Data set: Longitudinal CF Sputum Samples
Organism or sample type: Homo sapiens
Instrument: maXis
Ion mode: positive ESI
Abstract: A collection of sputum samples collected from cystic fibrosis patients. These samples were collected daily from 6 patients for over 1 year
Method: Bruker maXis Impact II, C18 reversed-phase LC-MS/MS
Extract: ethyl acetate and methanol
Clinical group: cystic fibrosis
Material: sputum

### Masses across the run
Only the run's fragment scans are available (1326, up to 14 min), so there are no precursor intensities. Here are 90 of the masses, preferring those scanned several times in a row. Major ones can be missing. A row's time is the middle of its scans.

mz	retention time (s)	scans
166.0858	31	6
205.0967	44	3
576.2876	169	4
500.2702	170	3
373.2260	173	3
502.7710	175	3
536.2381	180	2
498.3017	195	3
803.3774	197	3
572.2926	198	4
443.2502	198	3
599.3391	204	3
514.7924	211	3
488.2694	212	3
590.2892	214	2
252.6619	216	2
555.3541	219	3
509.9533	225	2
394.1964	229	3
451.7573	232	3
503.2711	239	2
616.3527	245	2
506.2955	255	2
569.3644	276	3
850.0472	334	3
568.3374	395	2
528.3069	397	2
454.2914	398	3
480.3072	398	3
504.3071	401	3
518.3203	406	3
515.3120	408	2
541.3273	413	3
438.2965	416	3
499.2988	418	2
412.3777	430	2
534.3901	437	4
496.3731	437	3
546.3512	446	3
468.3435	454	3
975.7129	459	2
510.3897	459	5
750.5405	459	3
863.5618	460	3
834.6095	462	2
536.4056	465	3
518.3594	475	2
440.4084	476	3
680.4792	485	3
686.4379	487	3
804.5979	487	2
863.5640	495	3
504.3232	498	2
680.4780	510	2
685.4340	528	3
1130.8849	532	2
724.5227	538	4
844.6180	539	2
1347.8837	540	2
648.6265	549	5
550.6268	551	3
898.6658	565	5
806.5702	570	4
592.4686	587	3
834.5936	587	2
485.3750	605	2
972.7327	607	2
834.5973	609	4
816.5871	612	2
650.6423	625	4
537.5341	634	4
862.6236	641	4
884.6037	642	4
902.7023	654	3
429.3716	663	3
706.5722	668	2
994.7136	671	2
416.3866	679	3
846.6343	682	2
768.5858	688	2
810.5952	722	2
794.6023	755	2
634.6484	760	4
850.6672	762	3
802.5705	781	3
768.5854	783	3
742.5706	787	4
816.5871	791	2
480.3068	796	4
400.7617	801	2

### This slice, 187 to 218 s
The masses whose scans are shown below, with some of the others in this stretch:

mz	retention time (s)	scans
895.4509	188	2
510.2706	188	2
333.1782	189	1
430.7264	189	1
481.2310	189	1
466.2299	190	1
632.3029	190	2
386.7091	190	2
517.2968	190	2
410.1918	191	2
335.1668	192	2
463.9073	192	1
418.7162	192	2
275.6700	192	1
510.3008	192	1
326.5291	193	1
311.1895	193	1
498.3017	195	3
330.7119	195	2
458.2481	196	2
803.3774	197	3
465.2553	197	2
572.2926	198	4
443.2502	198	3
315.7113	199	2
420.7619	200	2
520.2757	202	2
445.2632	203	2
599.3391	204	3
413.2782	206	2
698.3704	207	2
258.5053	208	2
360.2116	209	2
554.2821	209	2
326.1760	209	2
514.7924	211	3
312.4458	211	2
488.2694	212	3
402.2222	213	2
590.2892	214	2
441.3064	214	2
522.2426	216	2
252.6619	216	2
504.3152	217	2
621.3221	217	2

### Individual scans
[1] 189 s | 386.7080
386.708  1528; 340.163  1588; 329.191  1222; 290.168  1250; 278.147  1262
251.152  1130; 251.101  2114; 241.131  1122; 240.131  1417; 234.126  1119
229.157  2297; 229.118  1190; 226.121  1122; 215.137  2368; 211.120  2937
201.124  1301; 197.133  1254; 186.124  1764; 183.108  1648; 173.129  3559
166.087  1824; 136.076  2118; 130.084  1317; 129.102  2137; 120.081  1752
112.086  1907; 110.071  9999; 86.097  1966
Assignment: Small ions: 129.102 C6H13N2O+, 120.081 C8H10N+, 112.086 C5H10N3+, 110.071 C5H8N3+, 86.097 C5H12N+.

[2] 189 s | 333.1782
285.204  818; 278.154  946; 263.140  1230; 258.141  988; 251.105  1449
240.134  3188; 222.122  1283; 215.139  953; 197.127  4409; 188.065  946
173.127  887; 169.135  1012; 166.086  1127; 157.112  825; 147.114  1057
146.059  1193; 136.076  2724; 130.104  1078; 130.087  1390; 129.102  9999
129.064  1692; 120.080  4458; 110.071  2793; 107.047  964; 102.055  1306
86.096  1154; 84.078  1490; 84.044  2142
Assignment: Small ions: 136.076 C8H10NO+, 129.102 C6H13N2O+, 120.080 C8H10N+, 102.055 C4H8NO2+, 86.096 C5H12N+, 84.044 C4H6NO+.

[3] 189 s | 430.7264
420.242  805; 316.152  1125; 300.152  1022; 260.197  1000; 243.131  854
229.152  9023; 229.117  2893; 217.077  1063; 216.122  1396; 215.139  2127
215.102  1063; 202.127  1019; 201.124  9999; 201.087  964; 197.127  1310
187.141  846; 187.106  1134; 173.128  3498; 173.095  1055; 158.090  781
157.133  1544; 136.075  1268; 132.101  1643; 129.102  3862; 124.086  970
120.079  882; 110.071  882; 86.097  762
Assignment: Small ions: 173.128 C8H17N2O2+, 157.133 C8H17N2O+, 132.101 C6H14NO2+, 129.102 C6H13N2O+, 124.086 C6H10N3+, 110.071 C5H8N3+.

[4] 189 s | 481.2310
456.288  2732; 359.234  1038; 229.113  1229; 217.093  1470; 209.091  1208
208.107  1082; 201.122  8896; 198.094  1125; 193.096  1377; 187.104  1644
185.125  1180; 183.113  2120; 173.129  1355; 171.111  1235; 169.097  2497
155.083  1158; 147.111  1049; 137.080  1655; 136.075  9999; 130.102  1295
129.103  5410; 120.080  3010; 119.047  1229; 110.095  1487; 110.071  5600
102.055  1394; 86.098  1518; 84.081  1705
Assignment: Small ions: 169.097 C8H13N2O2+, 120.080 C8H10N+, 102.055 C4H8NO2+, 84.081 C5H10N+.

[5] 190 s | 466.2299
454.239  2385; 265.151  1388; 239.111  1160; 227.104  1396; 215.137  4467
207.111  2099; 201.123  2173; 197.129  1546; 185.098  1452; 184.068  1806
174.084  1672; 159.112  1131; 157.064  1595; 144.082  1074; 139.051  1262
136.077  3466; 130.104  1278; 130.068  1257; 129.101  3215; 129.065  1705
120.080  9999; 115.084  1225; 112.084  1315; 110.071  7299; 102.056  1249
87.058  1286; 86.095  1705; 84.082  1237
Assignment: Likely formula C21H31N5O7 ([M+H]+, ion C21H32N5O7+). This scan alone may not settle the call.
Fragment ions:
- 86.095 = C5H12N+
- 110.071 = C5H8N3+
- 120.080 = C8H10N+
- 129.065 = C5H9N2O2+
- 129.101 = C6H13N2O+
- 157.064 = C11H9O+
- 159.112 = C7H15N2O2+
- 201.123 = C9H17N2O3+
- 207.111 = C9H13N5O+•
- 227.104 = C13H13N3O+•
- 239.111 = C9H19O7+
- 265.151 = C9H21N4O5+
Structure candidates for C21H31N5O7 [M+H]+, most likely first:
- 0.11 CC(C)C(NC(=O)C(Cc1ccccc1)NC(=O)C(CO)NC(=O)C(N)CC(N)=O)C(=O)O (in silico)
- 0.89 none of these

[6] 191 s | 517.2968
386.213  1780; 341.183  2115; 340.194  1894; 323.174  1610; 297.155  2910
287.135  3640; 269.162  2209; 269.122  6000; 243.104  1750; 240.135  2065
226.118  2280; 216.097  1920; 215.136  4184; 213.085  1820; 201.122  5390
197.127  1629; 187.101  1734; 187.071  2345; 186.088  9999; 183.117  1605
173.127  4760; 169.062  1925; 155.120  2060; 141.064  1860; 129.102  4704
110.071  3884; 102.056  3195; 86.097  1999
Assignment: Likely formula C22H40N6O8 ([M+H]+, ion C22H41N6O8+). This scan alone may not settle the call.
Fragment ions:
- 86.097 = C5H12N+
- 110.071 = C5H8N3+
- 129.102 = C6H13N2O+
- 173.127 = C8H17N2O2+
- 183.117 = C14H15+
- 186.088 = C7H12N3O3+
- 197.127 = C10H17N2O2+
- 216.097 = C8H14N3O4+
- 226.118 = C10H16N3O3+
- 269.122 = C10H21O8+
- 287.135 = C11H19N4O5+
- 323.174 = C20H23N2O2+
- 341.183 = C17H27NO6+•

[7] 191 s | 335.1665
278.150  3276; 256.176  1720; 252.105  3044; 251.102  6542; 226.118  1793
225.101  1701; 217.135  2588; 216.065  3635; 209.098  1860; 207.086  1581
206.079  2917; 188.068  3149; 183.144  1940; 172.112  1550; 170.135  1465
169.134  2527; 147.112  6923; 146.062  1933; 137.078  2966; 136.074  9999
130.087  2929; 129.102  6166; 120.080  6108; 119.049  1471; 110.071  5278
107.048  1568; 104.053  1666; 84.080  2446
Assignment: Small ions: 129.102 C6H13N2O+, 120.080 C8H10N+, 110.071 C5H8N3+, 84.080 C5H10N+.

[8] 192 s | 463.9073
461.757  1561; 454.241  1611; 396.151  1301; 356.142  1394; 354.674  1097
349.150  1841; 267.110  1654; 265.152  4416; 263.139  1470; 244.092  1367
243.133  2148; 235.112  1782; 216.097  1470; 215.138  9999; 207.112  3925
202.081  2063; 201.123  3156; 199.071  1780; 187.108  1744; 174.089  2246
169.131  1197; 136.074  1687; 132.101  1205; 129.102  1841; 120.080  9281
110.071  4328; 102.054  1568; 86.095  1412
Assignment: Small ions: 129.102 C6H13N2O+, 110.071 C5H8N3+, 102.054 C4H8NO2+.

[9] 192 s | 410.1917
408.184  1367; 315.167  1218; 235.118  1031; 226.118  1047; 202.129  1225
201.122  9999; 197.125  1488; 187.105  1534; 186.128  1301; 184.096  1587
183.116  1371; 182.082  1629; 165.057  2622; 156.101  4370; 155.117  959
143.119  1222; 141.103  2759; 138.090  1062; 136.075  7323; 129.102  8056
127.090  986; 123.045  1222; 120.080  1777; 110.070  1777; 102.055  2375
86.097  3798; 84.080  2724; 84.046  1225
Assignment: [M+H]+ of C19H27N3O7; a weak lead is Leu-Asp-Tyr, CC(C)CC(N)C(=O)NC(CC(=O)O)C(=O)NC(Cc1ccc(O)cc1)C(=O)O or something close to it.
Fragment ions:
- 84.080 = C5H10N+
- 86.097 = C5H12N+
- 102.055 = C4H8NO2+
- 110.070 = C5H8N3+
- 120.080 = C8H10N+
- 129.102 = C6H13N2O+
- 136.075 = C8H10NO+
- 155.117 = C8H15N2O+
- 156.101 = C8H14NO2+
- 165.057 = C12H7N+•
- 183.116 = C14H15+
- 184.096 = C9H14NO3+
- 186.128 = C13H16N+
- 201.122 = C9H17N2O3+
- 226.118 = C10H16N3O3+
- 315.167 = C15H25NO6+•

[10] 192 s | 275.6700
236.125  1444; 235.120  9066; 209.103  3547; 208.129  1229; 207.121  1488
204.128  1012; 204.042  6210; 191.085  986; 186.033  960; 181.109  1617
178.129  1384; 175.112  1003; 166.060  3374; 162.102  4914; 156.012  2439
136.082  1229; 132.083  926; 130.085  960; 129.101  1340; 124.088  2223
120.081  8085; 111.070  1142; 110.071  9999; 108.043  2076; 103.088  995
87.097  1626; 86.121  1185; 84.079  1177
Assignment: No annotation.

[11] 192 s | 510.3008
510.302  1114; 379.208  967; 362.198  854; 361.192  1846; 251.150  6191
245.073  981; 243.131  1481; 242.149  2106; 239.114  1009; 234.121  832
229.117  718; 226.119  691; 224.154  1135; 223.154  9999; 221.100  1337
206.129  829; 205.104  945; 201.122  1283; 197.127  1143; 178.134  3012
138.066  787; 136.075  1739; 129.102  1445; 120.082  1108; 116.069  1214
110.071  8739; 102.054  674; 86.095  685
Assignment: Likely formula C23H39N7O6 ([M+H]+, ion C23H40N7O6+).
Fragment ions:
- 86.095 = C5H12N+
- 102.054 = C4H8NO2+
- 110.071 = C5H8N3+
- 129.102 = C6H13N2O+
- 136.075 = C8H10NO+
- 138.066 = C6H8N3O+
- 178.134 = C10H16N3+
- 197.127 = C10H17N2O2+
- 201.122 = C9H17N2O3+
- 223.154 = C10H23O5+
- 226.119 = C10H16N3O3+
- 239.114 = C10H15N4O3+
- 242.149 = C11H20N3O3+
- 251.150 = C12H19N4O2+
- 379.208 = C17H27N6O4+
- 510.302 = precursor

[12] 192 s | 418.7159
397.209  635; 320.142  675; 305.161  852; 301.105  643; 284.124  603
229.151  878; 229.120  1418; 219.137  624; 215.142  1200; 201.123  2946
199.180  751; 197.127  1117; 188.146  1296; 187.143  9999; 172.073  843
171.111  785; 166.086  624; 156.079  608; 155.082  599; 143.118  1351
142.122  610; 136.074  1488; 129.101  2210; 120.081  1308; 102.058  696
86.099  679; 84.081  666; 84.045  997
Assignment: Small ions: 143.118 C7H15N2O+, 120.081 C8H10N+, 84.081 C5H10N+, 84.045 C4H6NO+.

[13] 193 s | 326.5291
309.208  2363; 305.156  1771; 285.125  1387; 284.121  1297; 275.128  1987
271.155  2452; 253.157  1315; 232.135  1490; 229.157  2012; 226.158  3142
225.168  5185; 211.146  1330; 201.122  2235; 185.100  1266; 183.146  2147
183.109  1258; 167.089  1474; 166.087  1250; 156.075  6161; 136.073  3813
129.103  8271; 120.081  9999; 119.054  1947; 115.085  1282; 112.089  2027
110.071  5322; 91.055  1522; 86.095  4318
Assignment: Small ions: 120.081 C8H10N+, 110.071 C5H8N3+, 91.055 C7H7+.

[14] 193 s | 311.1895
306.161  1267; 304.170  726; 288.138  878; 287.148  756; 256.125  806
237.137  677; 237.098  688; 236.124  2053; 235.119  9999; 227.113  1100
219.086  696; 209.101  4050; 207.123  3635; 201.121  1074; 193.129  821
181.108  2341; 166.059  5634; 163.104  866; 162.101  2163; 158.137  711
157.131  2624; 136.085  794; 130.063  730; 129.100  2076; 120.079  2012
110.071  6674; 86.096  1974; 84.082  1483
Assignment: Small ions: 110.071 C5H8N3+, 86.096 C5H12N+.

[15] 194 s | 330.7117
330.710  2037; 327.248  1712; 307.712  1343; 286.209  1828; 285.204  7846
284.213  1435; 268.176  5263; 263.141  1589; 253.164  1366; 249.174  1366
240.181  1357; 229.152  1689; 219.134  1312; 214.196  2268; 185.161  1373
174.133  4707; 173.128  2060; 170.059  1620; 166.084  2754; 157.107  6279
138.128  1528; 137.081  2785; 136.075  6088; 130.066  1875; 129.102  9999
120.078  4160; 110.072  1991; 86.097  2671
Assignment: Small ions: 86.097 C5H12N+.

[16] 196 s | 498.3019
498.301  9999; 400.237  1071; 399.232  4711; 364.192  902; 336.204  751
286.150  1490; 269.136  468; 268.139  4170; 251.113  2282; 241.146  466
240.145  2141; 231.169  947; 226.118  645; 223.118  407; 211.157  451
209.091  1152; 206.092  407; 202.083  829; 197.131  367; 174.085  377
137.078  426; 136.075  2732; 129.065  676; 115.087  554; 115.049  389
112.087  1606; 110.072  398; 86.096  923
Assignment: Likely formula C22H39N7O6 ([M+H]+, ion C22H40N7O6+).
Fragment ions:
- 86.096 = C5H12N+
- 112.087 = C5H10N3+
- 115.087 = C5H11N2O+
- 129.065 = C5H9N2O2+
- 136.075 = C8H10NO+
- 197.131 = C15H17+
- 202.083 = C8H8N7+
- 206.092 = C10H12N3O2+
- 209.091 = C10H13N2O3+
- 223.118 = C10H15N4O2+
- 226.118 = C10H16N3O3+
- 240.145 = C10H18N5O2+
- 251.113 = C11H15N4O3+
- 268.139 = C11H18N5O3+
- 286.150 = C11H20N5O4+
- 364.192 = C12H26N7O6+
- 399.232 = C17H31N6O5+ (loss of C5H9NO)
- 498.301 = precursor
Structure candidates for C22H39N7O6 [M+H]+, most likely first:
- 0.12 CC(C)CC(NC(=O)C(CCCNC(=N)N)NC(=O)C1CCC(=O)N1)C(=O)NC(C(=O)O)C(C)C (in silico)
- 0.05 CCC(C)C(NC(=O)C(CCCNC(=N)N)NC(=O)C1CCC(=O)N1)C(=O)NC(C(=O)O)C(C)C (in silico)
- 0.83 none of these

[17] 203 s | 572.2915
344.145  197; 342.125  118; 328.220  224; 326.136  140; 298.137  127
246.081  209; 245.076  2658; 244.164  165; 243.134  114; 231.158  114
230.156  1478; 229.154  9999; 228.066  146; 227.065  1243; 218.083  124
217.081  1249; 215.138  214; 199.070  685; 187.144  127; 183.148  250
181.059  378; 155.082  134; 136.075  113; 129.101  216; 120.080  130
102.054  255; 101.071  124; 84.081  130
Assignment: Composition C25H42N5O10+; not identified further.
Fragment ions:
- 199.070 = C8H11N2O4+
- 217.081 = C8H13N2O5+
- 227.065 = C7H9N5O4+•
- 229.154 = C11H21N2O3+
- 245.076 = C9H13N2O6+

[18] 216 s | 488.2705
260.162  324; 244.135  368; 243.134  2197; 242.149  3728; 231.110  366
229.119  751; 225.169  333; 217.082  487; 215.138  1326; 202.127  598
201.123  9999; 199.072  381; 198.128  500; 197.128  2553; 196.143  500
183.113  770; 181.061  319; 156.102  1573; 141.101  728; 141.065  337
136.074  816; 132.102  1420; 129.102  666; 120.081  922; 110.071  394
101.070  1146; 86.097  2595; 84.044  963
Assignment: Composition C21H38N5O8+; not identified further.
Fragment ions:
- 84.044 = C4H6NO+
- 86.097 = C5H12N+
- 101.070 = C4H9N2O+
- 120.081 = C8H10N+
- 129.102 = C6H13N2O+
- 132.102 = C6H14NO2+
- 136.074 = C8H10NO+
- 141.101 = C7H13N2O+
- 156.102 = C8H14NO2+
- 183.113 = C9H15N2O2+
- 196.143 = C10H18N3O+
- 197.128 = C10H17N2O2+
- 198.128 = C14H16N+
- 201.123 = C9H17N2O3+
- 215.138 = C10H19N2O3+
- 217.082 = C8H13N2O5+
- 242.149 = C11H20N3O3+
- 243.134 = C11H19N2O4+

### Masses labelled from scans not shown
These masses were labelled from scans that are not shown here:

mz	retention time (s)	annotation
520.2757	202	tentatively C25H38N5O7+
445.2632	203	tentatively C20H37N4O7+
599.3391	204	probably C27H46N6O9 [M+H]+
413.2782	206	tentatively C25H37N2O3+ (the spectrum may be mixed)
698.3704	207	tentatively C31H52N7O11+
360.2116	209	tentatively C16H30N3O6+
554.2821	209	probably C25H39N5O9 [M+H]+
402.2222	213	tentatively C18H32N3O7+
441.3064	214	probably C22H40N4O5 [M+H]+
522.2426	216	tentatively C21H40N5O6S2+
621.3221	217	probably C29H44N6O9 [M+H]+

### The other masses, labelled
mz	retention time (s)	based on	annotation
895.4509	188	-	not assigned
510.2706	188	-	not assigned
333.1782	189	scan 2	not assigned
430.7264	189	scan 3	not assigned
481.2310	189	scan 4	not assigned
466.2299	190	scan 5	probably C21H31N5O7 [M+H]+
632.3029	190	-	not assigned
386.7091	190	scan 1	not assigned
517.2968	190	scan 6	probably C22H40N6O8 [M+H]+
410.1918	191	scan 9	tentatively Leu-Asp-Tyr or an isomer, C19H27N3O7 [M+H]+
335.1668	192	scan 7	not assigned
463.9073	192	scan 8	not assigned
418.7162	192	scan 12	not assigned
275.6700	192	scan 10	not assigned
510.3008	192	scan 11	probably C23H39N7O6 [M+H]+
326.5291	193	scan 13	not assigned
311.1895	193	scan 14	not assigned
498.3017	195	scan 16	probably C22H39N7O6 [M+H]+
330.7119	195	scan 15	not assigned
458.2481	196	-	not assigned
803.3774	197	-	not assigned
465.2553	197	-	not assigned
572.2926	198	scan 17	C25H42N5O10+
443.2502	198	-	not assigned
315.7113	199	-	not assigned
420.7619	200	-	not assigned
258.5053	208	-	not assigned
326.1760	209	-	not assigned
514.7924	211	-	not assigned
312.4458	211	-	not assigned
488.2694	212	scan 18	C21H38N5O8+
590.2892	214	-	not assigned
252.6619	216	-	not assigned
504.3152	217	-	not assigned